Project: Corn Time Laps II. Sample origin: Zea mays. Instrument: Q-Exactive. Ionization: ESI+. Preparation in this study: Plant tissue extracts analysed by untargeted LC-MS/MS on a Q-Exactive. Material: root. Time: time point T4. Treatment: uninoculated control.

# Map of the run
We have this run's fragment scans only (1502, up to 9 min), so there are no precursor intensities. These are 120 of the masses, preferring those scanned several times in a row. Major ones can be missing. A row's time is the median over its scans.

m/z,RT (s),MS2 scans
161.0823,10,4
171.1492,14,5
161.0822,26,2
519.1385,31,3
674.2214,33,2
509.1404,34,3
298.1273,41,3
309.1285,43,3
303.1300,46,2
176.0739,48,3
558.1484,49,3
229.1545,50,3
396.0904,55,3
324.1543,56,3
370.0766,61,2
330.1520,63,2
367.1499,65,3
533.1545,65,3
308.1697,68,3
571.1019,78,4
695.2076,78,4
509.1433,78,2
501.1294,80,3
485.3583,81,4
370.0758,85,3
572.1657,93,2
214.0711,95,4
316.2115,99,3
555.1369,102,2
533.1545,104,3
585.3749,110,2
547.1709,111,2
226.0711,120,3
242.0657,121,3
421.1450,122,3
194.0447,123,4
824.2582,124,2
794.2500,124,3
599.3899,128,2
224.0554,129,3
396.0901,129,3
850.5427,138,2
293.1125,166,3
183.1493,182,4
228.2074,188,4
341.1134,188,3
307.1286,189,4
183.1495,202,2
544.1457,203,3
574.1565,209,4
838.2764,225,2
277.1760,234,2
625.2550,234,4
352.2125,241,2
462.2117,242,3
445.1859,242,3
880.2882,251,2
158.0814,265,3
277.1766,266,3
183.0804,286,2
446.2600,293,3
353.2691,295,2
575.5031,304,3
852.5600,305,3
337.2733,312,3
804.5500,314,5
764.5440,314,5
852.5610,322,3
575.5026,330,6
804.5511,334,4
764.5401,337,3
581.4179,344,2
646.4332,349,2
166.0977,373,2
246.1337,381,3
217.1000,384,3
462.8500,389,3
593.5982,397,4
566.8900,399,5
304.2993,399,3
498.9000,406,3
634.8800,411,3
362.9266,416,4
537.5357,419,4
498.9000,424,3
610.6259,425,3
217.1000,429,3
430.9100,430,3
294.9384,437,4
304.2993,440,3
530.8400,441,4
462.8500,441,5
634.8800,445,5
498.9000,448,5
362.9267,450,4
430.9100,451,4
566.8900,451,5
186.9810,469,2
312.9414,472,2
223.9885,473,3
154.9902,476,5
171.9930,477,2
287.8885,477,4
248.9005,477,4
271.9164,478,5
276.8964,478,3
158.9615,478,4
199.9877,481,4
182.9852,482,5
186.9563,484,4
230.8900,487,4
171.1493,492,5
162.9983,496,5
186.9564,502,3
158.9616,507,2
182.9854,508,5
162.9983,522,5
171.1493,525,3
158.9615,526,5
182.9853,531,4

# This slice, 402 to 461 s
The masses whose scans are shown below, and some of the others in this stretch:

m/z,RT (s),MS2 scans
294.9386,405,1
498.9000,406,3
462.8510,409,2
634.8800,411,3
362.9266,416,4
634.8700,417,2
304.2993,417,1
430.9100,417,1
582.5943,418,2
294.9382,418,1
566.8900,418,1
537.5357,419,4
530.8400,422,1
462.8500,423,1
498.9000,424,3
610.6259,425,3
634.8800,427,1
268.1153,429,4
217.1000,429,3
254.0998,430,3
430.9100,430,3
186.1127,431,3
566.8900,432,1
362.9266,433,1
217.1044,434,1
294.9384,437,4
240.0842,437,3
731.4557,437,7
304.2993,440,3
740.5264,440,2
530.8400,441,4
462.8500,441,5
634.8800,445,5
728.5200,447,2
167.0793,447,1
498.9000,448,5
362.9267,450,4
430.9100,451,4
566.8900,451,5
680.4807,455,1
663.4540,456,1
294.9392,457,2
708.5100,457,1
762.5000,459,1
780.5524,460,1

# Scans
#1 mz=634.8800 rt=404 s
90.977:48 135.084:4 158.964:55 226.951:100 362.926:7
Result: Likely salt cluster ion.

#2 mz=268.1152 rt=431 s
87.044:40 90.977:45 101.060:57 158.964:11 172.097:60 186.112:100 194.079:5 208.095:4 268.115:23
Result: Ion C11H19NNaO5+, likely [M+Na]+ of C11H19NO5; structure open. Class: Carboxylic acids and derivatives. Another ion of the same compound would help confirm this.
Annotated peaks: 87.044 = C4H7O2+; 101.060 = C5H9O2+; 172.097 = C8H14NO3+ (C3H5NaO2 lost); 186.112 = C9H16NO3+ (C2H3NaO2 lost); 194.079 = C8H13NNaO3+ (C3H6O2 lost); 208.095 = C9H15NNaO3+ (C2H4O2 lost); 268.115 = precursor

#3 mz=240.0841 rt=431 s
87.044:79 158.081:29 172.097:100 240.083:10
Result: Fragments with one fitting formula: 158.081 C7H12NO3+, 87.044 C4H7O2+. Candidate ion formulas, none certain: C9H15NNaO5+, score 0.11. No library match.

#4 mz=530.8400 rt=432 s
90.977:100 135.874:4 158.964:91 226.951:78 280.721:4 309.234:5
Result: Reads as salt cluster ion (C5H9O12Cl2Na7K+).

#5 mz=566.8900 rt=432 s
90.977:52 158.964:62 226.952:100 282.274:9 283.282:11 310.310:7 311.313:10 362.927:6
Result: Likely salt cluster ion.

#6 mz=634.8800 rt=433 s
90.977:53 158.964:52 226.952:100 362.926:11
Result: Likely salt cluster ion.

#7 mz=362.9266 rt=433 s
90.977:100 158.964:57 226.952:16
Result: Likely salt cluster ion.

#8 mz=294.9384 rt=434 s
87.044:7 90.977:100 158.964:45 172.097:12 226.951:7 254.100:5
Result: Likely salt cluster ion.

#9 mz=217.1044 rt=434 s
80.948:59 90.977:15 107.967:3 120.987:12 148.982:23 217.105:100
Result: Likely inorganic or metal-containing ion.

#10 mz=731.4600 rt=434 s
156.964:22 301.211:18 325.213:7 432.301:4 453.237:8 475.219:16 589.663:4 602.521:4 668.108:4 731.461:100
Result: Best ion formula, uncertain: C40H69NaO8P+. A better scan would help confirm this.

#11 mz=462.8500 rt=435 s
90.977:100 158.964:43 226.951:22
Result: Reads as salt cluster ion (C4H8O10Cl2Na6K+).

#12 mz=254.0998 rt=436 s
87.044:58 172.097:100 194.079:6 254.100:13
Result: [M+Na]+ of C10H17NO5; best candidate, uncertain: 2-[acetyl(2-acetyloxyethyl)amino]ethyl acetate, CC(=O)OCCN(CCOC(C)=O)C(C)=O. Class: Carboxylic acids and derivatives.
Chance of each structure for C10H17NO5 [M+Na]+: 2-[acetyl(2-acetyloxyethyl)amino]ethyl acetate, CC(=O)OCCN(CCOC(C)=O)C(C)=O: 65%; something else: 35%
Annotated peaks: 87.044 = C4H7O2+; 172.097 = C8H14NO3+ (C2H3NaO2 lost); 194.079 = C8H13NNaO3+ (C2H4O2 lost); 254.100 = precursor

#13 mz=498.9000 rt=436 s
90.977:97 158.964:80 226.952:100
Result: Likely salt cluster ion.

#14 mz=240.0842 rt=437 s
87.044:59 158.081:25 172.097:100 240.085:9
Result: Fragments with one fitting formula: 87.044 C4H7O2+. Candidate ion formulas, none certain: C9H15NNaO5+, score 0.15. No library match.

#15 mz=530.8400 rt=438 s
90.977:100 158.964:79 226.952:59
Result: Reads as salt cluster ion (C5H9O12Cl2Na7K+).

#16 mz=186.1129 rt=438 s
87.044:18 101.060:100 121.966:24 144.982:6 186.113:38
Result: The ion is C9H16NO3+. A better scan would help confirm this.
Annotated peaks: 87.044 = C4H7O2+ (C5H9NO lost); 101.060 = C5H9O2+ (C4H7NO lost); 186.113 = precursor

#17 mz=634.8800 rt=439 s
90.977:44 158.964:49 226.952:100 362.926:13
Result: Likely salt cluster ion.

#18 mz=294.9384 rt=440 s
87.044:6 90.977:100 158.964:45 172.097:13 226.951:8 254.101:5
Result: Likely salt cluster ion.

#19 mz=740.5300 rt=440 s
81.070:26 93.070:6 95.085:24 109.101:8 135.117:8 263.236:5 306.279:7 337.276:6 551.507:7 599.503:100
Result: Candidate ion formulas, none certain: C41H74NO10+, score 0.62. The first would be C41H73NO10 as [M+H]+. Under C41H74NO10+: assigned product ions: 599.503 C39H67O4+, 306.279 C20H36NO+, 263.236 C18H31O+, 135.117 C10H15+, 109.101 C8H13+, 95.085 C7H11+, 93.070 C7H9+, 81.070 C6H9+. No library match.

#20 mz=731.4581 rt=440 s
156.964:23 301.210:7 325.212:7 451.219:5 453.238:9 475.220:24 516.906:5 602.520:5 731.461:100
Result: Best ion formula, uncertain: C40H69NaO8P+. A better scan would help confirm this.

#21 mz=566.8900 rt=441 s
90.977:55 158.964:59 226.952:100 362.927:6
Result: Likely salt cluster ion.

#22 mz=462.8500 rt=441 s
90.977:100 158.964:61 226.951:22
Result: Reads as salt cluster ion (C4H8O10Cl2Na6K+).

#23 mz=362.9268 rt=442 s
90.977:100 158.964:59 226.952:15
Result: Likely salt cluster ion.

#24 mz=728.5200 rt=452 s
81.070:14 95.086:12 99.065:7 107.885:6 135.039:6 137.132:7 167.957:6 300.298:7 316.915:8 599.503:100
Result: [M+NH4]+ of C40H71O8P; a weak lead is CCCCCC=CCC=CCCCCCCCC(=O)OCC(COP(=O)(O)OC)OC(=O)CCCCCCCC=CCC=CCCCCC or something close to it. A better scan would help confirm this.
Annotated peaks: 81.070 = C6H9+; 95.086 = C7H11+; 137.132 = C10H17+; 599.503 = C39H67O4+

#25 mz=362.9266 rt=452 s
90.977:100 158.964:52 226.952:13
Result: Likely salt cluster ion.

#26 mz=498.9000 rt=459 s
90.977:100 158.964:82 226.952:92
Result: Likely salt cluster ion.

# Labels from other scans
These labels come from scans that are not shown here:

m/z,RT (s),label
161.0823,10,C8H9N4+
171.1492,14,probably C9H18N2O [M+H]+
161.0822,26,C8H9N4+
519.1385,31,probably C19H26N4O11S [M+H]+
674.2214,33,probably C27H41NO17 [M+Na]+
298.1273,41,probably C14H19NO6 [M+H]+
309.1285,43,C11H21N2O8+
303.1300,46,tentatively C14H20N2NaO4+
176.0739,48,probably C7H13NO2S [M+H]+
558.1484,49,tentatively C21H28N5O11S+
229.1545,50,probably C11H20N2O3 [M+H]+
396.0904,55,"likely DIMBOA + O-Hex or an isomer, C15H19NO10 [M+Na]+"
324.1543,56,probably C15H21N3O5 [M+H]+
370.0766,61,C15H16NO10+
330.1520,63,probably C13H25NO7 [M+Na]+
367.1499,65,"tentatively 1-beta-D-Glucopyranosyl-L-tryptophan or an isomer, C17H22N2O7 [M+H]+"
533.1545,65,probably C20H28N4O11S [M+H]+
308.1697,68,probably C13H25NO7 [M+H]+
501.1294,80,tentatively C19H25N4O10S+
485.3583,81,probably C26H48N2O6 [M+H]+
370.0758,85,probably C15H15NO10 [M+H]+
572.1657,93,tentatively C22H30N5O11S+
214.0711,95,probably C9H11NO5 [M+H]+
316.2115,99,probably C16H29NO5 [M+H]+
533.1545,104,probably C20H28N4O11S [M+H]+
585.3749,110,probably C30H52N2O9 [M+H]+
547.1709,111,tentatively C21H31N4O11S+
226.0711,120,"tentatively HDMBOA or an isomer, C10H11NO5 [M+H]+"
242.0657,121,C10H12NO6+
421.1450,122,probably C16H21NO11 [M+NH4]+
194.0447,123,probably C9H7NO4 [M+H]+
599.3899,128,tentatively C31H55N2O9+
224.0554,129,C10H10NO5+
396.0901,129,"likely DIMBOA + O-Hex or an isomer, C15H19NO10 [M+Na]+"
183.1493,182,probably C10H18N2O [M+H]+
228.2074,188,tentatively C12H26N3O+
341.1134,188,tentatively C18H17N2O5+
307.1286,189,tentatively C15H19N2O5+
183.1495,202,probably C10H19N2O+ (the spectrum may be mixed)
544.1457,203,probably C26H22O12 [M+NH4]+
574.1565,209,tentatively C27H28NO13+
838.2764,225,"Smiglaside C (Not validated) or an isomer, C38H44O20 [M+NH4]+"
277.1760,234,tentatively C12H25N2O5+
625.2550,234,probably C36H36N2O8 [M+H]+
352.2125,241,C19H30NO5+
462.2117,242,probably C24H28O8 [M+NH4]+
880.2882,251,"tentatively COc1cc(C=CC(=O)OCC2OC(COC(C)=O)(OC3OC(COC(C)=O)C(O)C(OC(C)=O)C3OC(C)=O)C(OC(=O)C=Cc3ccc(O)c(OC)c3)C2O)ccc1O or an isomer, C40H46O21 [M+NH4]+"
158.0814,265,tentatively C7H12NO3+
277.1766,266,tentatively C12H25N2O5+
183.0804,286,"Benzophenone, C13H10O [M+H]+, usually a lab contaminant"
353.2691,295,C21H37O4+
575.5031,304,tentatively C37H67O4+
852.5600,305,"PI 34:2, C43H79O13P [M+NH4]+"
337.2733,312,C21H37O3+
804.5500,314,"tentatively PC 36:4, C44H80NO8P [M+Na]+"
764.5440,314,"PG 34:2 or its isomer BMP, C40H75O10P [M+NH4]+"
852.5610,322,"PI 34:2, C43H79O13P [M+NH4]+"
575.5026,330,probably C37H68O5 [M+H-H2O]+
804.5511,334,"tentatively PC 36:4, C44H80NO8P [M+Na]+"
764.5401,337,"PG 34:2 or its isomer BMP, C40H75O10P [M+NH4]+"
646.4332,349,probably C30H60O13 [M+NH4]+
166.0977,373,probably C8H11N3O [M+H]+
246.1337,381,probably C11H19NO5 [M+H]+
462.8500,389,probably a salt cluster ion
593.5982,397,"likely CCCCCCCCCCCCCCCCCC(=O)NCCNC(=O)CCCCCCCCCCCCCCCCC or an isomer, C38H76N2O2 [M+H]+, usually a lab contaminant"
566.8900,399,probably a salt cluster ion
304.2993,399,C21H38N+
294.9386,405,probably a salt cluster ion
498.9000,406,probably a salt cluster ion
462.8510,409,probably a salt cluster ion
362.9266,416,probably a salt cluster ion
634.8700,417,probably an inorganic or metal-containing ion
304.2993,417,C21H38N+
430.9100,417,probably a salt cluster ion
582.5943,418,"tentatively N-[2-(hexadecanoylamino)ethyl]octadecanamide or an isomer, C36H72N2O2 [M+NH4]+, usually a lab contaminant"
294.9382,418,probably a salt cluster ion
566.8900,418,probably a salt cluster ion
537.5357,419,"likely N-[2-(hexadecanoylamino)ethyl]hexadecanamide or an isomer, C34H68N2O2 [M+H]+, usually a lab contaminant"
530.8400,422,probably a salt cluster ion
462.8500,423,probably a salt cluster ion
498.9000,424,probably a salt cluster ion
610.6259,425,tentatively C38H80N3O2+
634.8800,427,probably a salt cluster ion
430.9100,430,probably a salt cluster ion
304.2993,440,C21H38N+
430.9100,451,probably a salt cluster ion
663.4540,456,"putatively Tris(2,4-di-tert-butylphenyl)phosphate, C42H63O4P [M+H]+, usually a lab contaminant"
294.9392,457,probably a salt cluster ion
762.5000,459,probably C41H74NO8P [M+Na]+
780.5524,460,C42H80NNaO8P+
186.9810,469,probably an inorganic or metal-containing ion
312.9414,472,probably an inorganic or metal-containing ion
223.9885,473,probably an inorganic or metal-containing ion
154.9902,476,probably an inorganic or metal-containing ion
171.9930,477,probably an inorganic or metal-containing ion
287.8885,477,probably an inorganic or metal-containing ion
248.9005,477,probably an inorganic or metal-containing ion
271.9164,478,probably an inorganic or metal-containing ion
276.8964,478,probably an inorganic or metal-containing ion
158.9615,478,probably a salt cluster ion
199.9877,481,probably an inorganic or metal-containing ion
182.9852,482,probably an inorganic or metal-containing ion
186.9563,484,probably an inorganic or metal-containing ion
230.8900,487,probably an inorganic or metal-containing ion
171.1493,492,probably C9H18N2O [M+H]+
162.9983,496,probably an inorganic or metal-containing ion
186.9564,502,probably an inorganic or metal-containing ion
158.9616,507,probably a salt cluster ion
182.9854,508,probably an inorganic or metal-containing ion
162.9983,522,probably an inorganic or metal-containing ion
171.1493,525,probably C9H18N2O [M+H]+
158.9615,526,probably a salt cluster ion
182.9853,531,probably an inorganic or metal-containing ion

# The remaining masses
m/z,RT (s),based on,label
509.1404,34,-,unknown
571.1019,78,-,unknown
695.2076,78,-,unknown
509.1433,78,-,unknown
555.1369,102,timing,probably [M+Na]+ of the molecule that gives 533.1545 (C20H28N4O11S)
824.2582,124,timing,probably [2M+NH4]+ of the molecule that gives 421.1450 (C16H21NO11)
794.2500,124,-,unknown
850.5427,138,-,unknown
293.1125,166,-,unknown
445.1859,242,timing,probably [M+H]+ of the molecule that gives 462.2117 (C24H28O8)
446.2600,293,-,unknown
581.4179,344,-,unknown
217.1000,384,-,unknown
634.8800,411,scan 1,probably a salt cluster ion
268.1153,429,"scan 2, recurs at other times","probably C11H19NO5 [M+Na]+ (perhaps background, or a peak's tail)"
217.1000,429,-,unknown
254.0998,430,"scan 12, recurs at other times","tentatively 2-[acetyl(2-acetyloxyethyl)amino]ethyl acetate, C10H17NO5 [M+Na]+, usually a lab contaminant (perhaps background, or a peak's tail)"
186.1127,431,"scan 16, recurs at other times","probably C9H16NO3+ (perhaps background, or a peak's tail)"
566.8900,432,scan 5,probably a salt cluster ion
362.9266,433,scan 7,probably a salt cluster ion
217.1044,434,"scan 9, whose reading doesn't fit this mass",unknown
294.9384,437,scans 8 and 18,probably a salt cluster ion
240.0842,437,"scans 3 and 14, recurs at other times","unknown (perhaps background, or a peak's tail)"
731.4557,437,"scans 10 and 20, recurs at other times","tentatively C40H69NaO8P+ (perhaps background, or a peak's tail)"
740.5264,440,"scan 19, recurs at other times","unknown (perhaps background, or a peak's tail)"
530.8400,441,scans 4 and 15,probably a salt cluster ion
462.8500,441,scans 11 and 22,probably a salt cluster ion
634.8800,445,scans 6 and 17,probably a salt cluster ion
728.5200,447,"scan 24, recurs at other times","tentatively CCCCCC=CCC=CCCCCCCCC(=O)OCC(COP(=O)(O)OC)OC(=O)CCCCCCCC=CCC=CCCCCC or an isomer, C40H71O8P [M+NH4]+ (perhaps background, or a peak's tail)"
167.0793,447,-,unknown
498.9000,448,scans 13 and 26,probably a salt cluster ion
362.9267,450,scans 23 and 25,probably a salt cluster ion
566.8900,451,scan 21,probably a salt cluster ion
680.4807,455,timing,"probably [M+NH4]+ of the molecule that gives 663.4540 (putatively Tris(2,4-di-tert-butylphenyl)phosphate), usually a lab contaminant"
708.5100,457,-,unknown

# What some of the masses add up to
- At 104 s, 2 masses probably come from one molecule, C20H28N4O11S: 533.1545 [M+H]+ and 555.1369 [M+Na]+.
- At 122 s, 2 masses probably come from one molecule, C16H21NO11: 421.1450 [M+NH4]+ and 824.2582 [2M+NH4]+.
- At 242 s, 2 masses probably come from one molecule, C24H28O8: 462.2117 [M+NH4]+ and 445.1859 [M+H]+.
- At 456 s, 2 masses probably come from one molecule, putatively Tris(2,4-di-tert-butylphenyl)phosphate (C42H63O4P), usually a lab contaminant: 663.4540 [M+H]+ and 680.4807 [M+NH4]+.